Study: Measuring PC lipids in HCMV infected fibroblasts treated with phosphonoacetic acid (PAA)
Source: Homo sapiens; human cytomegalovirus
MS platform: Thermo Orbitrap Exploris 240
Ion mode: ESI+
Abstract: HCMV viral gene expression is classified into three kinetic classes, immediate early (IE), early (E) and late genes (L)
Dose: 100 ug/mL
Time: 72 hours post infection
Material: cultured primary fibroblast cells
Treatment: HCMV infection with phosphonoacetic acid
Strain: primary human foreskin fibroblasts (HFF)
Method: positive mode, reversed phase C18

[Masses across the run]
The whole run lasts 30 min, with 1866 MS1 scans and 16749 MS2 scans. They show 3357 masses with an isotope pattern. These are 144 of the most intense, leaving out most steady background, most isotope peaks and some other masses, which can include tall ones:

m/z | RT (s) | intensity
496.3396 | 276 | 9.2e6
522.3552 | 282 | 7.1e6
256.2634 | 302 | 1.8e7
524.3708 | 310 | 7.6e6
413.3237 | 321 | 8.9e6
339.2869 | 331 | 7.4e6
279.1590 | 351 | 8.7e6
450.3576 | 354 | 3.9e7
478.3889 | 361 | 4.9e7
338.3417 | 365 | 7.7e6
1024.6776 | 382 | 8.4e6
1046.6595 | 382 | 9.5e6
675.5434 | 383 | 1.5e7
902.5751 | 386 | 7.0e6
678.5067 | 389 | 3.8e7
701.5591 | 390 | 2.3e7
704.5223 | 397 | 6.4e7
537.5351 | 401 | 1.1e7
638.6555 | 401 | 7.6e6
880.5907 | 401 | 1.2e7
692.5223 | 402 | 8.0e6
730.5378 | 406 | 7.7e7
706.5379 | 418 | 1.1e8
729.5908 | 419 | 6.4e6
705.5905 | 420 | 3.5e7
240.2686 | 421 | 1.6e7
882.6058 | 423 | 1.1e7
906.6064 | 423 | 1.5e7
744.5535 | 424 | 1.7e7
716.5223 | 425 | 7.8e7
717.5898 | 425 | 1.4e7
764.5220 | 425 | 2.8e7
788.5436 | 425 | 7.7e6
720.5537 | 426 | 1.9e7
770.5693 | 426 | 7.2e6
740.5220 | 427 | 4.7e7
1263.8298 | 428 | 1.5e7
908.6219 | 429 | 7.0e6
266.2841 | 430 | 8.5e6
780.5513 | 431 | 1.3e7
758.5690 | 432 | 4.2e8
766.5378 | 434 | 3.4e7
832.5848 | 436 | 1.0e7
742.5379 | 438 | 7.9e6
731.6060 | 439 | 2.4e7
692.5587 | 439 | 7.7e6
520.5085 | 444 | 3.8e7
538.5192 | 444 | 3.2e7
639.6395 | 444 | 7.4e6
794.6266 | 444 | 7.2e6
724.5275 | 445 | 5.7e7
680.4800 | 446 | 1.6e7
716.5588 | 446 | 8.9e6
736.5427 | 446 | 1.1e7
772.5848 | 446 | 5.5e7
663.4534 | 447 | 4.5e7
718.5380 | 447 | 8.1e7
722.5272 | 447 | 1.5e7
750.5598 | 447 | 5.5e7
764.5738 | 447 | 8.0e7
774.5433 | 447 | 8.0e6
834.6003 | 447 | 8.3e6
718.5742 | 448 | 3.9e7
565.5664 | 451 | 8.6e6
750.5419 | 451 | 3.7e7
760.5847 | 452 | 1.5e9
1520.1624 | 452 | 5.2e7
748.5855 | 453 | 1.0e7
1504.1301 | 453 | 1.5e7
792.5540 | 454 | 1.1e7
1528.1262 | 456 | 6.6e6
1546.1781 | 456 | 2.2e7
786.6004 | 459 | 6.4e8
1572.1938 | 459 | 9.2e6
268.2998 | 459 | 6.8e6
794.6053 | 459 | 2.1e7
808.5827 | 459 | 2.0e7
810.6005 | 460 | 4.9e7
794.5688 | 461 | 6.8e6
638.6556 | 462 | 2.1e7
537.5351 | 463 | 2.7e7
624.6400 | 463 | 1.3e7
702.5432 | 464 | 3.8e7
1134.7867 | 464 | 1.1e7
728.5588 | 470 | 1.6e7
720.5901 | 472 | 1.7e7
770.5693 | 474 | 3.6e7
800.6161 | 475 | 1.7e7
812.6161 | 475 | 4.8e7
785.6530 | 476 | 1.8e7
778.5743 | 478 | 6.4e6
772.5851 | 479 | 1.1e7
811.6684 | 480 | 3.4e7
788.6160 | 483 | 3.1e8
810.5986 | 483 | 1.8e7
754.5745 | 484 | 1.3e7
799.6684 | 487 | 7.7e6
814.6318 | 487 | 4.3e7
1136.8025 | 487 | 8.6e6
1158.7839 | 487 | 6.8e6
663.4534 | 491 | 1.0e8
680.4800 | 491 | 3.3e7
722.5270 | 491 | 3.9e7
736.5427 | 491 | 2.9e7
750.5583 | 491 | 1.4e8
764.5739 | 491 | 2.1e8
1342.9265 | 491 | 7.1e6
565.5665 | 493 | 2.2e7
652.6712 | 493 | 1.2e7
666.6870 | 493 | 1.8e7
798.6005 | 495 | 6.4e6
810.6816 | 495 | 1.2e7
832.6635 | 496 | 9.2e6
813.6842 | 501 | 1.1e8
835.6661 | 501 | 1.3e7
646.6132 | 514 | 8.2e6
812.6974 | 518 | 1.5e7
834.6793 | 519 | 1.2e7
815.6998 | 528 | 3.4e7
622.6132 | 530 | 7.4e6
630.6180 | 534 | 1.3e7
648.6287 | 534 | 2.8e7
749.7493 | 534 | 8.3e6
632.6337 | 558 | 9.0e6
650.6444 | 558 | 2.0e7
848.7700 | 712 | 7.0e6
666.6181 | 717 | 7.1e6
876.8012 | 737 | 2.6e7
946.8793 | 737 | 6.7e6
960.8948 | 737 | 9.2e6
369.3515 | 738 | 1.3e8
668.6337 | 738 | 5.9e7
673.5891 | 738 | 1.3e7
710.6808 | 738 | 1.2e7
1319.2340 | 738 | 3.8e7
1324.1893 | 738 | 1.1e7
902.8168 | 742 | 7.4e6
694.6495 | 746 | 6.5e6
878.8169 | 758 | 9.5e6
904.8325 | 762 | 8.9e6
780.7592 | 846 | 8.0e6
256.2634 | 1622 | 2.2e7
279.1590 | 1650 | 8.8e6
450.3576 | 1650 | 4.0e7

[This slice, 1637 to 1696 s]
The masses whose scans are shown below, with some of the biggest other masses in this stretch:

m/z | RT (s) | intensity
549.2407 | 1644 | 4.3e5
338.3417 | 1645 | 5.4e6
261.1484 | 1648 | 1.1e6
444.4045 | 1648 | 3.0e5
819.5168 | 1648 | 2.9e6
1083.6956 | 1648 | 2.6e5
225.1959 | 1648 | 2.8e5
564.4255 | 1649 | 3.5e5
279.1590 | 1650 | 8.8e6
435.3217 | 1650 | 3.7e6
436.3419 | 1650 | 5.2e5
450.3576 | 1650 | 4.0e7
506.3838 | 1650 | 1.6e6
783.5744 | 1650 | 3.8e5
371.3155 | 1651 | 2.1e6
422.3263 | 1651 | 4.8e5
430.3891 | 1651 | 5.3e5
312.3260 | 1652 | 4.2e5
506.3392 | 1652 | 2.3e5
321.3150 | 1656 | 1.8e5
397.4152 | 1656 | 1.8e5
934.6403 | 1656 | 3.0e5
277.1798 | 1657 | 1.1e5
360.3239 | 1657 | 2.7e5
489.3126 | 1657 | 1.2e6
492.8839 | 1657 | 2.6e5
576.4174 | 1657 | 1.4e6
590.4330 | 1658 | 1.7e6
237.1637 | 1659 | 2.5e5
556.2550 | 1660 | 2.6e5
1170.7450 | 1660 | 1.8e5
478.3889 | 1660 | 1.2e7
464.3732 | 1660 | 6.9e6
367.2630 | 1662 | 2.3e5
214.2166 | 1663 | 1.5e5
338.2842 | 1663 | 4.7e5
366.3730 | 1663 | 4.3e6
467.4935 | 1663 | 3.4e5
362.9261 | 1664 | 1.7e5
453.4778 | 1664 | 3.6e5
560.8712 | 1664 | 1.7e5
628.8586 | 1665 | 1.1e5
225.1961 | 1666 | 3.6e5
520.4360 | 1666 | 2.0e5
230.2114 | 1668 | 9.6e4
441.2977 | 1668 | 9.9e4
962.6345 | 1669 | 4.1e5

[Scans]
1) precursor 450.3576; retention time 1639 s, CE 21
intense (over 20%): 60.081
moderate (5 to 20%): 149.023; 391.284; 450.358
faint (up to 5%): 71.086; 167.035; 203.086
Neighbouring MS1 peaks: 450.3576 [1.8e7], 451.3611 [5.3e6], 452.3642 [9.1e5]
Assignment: Composition C27H48NO4+; not identified further.
Assigned peaks: 60.081: C3H10N+; 149.023: C8H5O3+; 391.284: C24H39O4+ (loss of C3H9N); 450.358: C27H48NO4+ (precursor)

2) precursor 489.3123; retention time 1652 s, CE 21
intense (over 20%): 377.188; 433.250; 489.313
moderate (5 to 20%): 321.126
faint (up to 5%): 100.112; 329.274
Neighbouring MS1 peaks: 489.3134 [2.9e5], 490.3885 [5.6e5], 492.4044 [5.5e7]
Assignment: Ion C29H46O4P+, likely [M+H]+ of C29H45O4P; structure open.
Assigned peaks: 321.126: C17H22O4P+ (loss of C12H24); 377.188: C21H30O4P+ (loss of C8H16); 433.250: C25H38O4P+ (loss of C4H8); 489.313: C29H46O4P+ (precursor)
Possible structures for C29H45O4P [M+H]+ (probability): 20% bis(2,4-ditert-butylphenyl) methyl phosphate, COP(=O)(Oc1ccc(C(C)(C)C)cc1C(C)(C)C)Oc1ccc(C(C)(C)C)cc1C(C)(C)C; 80% other

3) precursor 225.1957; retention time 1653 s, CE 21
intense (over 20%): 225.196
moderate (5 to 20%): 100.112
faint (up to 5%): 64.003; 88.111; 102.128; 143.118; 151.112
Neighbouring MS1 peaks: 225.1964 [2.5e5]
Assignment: Likely Dicyclohexylurea, O=C(NC1CCCCC1)NC1CCCCC1 (C13H24N2O, [M+H]+). Class: Organic carbonic acids and derivatives.
Assigned peaks: 88.111: C5H14N+ (loss of C8H11NO); 100.112: C6H14N+ (*NC1CCCCC1); 102.128: C6H16N+ (loss of C7H9NO); 143.118: C7H15N2O+ (*NC(=O)NC1CCCCC1); 151.112: C10H15O+ (loss of C3H10N2); 225.196: C13H25N2O+ (precursor)
Possible structures for C13H24N2O [M+H]+ (probability): 90% Dicyclohexylurea, O=C(NC1CCCCC1)NC1CCCCC1; 10% other

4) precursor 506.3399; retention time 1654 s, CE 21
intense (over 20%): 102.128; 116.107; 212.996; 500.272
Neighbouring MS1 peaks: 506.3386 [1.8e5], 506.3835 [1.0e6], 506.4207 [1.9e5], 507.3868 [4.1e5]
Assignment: Composition C29H49NO4P+; not identified further. This ion alone may not settle the call.

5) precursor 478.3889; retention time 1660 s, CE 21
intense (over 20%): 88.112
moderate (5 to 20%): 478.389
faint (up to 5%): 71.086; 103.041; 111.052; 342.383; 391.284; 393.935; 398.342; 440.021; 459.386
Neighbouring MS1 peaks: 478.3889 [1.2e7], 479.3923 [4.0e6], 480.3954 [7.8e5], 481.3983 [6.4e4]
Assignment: Ion formula probably C29H52NO4+.
Assigned peaks: 71.086: C5H11+; 88.112: C5H14N+; 391.284: C24H39O4+ (loss of C5H13N); 478.389: C29H52NO4+ (precursor)

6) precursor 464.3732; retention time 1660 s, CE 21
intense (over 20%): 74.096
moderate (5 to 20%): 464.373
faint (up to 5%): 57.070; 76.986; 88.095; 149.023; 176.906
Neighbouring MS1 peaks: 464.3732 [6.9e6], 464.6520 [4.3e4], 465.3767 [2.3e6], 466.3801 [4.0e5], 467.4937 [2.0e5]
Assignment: Ion formula probably C28H50NO4+.
Assigned peaks: 74.096: C4H12N+; 464.373: C28H50NO4+ (precursor)

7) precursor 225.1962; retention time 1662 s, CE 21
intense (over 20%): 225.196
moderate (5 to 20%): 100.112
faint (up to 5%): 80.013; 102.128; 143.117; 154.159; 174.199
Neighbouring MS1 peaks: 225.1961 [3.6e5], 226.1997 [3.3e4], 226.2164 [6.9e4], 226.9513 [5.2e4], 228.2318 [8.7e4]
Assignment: C13H24N2O, seen as [M+H]+; assigned to Dicyclohexylurea, O=C(NC1CCCCC1)NC1CCCCC1. Class: Organic carbonic acids and derivatives.
Assigned peaks: 80.013: C4H2NO+; 100.112: C6H14N+ (*NC1CCCCC1); 102.128: C6H16N+ (loss of C7H9NO); 143.117: C7H15N2O+ (*NC(=O)NC1CCCCC1); 154.159: C10H20N+ (loss of C3H5NO); 225.196: C13H25N2O+ (precursor)
Possible structures for C13H24N2O [M+H]+ (probability): 90% Dicyclohexylurea, O=C(NC1CCCCC1)NC1CCCCC1; 10% other

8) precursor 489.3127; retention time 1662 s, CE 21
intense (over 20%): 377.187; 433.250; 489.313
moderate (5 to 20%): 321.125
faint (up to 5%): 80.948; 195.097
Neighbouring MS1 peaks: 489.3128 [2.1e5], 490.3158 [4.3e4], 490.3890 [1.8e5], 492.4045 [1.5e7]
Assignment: Ion C29H46O4P+, likely [M+H]+ of C29H45O4P; structure open.
Assigned peaks: 321.125: C17H22O4P+ (loss of C12H24); 377.187: C21H30O4P+ (loss of C8H16); 433.250: C25H38O4P+ (loss of C4H8); 489.313: C29H46O4P+ (precursor)
Possible structures for C29H45O4P [M+H]+ (probability): 20% bis(2,4-ditert-butylphenyl) methyl phosphate, COP(=O)(Oc1ccc(C(C)(C)C)cc1C(C)(C)C)Oc1ccc(C(C)(C)C)cc1C(C)(C)C; 80% other

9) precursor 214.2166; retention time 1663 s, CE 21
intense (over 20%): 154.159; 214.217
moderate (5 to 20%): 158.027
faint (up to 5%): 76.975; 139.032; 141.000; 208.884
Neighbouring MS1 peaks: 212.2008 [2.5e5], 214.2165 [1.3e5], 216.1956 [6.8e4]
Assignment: Ion C13H28NO+, likely [M+H]+ of C13H27NO; structure open.
Assigned peaks: 154.159: C10H20N+ (loss of C3H8O); 214.217: C13H28NO+ (precursor)

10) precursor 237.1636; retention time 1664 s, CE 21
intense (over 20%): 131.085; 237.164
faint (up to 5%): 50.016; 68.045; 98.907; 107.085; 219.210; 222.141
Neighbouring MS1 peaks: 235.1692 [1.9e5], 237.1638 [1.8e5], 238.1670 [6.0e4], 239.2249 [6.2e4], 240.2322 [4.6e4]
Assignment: Composition C18H21+; not identified further.
Assigned peaks: 131.085: C10H11+ (loss of C8H10); 237.164: C18H21+ (precursor)

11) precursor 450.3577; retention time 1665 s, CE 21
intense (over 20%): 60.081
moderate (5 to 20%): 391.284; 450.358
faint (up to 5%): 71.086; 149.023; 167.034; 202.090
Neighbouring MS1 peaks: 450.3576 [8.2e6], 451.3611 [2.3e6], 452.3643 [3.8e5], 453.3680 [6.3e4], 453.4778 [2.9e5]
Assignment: Composition C27H48NO4+; not identified further.
Assigned peaks: 60.081: C3H10N+; 149.023: C8H5O3+; 391.284: C24H39O4+ (loss of C3H9N); 450.358: C27H48NO4+ (precursor)

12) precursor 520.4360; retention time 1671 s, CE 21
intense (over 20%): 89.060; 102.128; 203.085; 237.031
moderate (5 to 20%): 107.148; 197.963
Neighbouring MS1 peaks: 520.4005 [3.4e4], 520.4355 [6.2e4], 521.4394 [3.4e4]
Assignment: Formula candidates: C32H58NO4+, score 0.63.

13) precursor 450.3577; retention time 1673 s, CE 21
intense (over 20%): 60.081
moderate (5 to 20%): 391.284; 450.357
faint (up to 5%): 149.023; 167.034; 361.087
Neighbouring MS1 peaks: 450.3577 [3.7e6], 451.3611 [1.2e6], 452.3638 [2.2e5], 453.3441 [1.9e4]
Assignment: Composition C27H48NO4+; not identified further.
Assigned peaks: 60.081: C3H10N+; 149.023: C8H5O3+; 391.284: C24H39O4+ (loss of C3H9N); 450.357: C27H48NO4+ (precursor)

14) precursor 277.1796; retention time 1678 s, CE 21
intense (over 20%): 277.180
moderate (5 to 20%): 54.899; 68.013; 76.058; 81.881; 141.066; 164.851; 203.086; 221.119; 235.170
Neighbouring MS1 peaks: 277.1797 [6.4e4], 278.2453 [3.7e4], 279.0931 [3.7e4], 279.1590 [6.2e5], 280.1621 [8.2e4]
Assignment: Composition C17H25O3+; not identified further. This scan alone may not settle the call.

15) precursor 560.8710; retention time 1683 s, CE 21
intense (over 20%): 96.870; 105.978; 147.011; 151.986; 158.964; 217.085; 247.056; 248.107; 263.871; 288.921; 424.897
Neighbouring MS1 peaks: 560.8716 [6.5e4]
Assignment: Likely inorganic or metal-containing ion.

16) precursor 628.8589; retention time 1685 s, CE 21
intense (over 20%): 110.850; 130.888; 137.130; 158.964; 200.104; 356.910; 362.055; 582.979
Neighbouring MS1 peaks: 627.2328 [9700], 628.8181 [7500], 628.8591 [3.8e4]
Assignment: Likely inorganic or metal-containing ion.

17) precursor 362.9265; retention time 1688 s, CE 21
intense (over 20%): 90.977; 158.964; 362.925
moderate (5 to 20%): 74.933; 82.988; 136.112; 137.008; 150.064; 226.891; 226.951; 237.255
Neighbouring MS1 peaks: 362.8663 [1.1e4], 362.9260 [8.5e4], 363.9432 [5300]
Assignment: Likely salt cluster ion.

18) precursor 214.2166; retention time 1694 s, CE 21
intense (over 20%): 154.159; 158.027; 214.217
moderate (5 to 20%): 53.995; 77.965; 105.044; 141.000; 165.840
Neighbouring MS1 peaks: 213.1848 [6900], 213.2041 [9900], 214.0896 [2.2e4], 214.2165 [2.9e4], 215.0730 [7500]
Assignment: Ion formula probably C13H28NO+.

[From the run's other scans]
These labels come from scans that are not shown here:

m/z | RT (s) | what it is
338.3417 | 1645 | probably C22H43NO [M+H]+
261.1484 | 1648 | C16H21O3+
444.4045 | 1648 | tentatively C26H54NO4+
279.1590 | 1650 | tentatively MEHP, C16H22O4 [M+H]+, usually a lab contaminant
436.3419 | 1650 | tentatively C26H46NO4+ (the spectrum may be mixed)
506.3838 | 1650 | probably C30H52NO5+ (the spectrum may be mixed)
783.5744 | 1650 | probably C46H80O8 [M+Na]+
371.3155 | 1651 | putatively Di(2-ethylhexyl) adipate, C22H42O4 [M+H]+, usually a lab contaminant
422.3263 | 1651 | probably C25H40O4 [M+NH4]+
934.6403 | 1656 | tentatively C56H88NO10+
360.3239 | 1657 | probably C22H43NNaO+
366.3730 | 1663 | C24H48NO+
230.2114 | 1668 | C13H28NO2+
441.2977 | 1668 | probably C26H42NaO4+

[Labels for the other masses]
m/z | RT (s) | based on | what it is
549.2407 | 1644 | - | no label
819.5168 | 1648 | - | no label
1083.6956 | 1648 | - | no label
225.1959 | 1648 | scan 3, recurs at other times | likely Dicyclohexylurea, C13H24N2O [M+H]+, usually a lab contaminant (perhaps background, or a peak's tail)
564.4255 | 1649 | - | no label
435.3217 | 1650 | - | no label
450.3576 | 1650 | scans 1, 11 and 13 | C27H48NO4+
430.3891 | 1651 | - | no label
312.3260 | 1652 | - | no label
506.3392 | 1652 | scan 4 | probably C29H49NO4P+
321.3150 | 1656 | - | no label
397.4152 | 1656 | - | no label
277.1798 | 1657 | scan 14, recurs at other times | probably C17H25O3+ (perhaps background, or a peak's tail)
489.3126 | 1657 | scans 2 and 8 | probably C29H45O4P [M+H]+
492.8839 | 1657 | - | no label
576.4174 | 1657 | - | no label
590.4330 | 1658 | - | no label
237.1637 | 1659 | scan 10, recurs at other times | C18H21+ (perhaps background, or a peak's tail)
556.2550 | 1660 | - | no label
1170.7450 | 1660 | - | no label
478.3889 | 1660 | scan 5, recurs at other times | tentatively C29H52NO4+ (perhaps background, or a peak's tail)
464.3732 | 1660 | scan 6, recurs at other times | tentatively C28H50NO4+ (perhaps background, or a peak's tail)
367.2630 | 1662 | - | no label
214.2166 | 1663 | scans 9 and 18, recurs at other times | probably C13H27NO [M+H]+ (perhaps background, or a peak's tail)
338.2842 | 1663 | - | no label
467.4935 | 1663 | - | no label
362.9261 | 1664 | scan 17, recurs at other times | probably a salt cluster ion (perhaps background, or a peak's tail)
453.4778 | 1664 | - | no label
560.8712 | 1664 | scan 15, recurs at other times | probably an inorganic or metal-containing ion (perhaps background, or a peak's tail)
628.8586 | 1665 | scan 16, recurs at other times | probably an inorganic or metal-containing ion (perhaps background, or a peak's tail)
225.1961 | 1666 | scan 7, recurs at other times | Dicyclohexylurea, C13H24N2O [M+H]+, usually a lab contaminant (perhaps background, or a peak's tail)
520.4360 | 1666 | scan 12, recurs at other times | no label (perhaps background, or a peak's tail)
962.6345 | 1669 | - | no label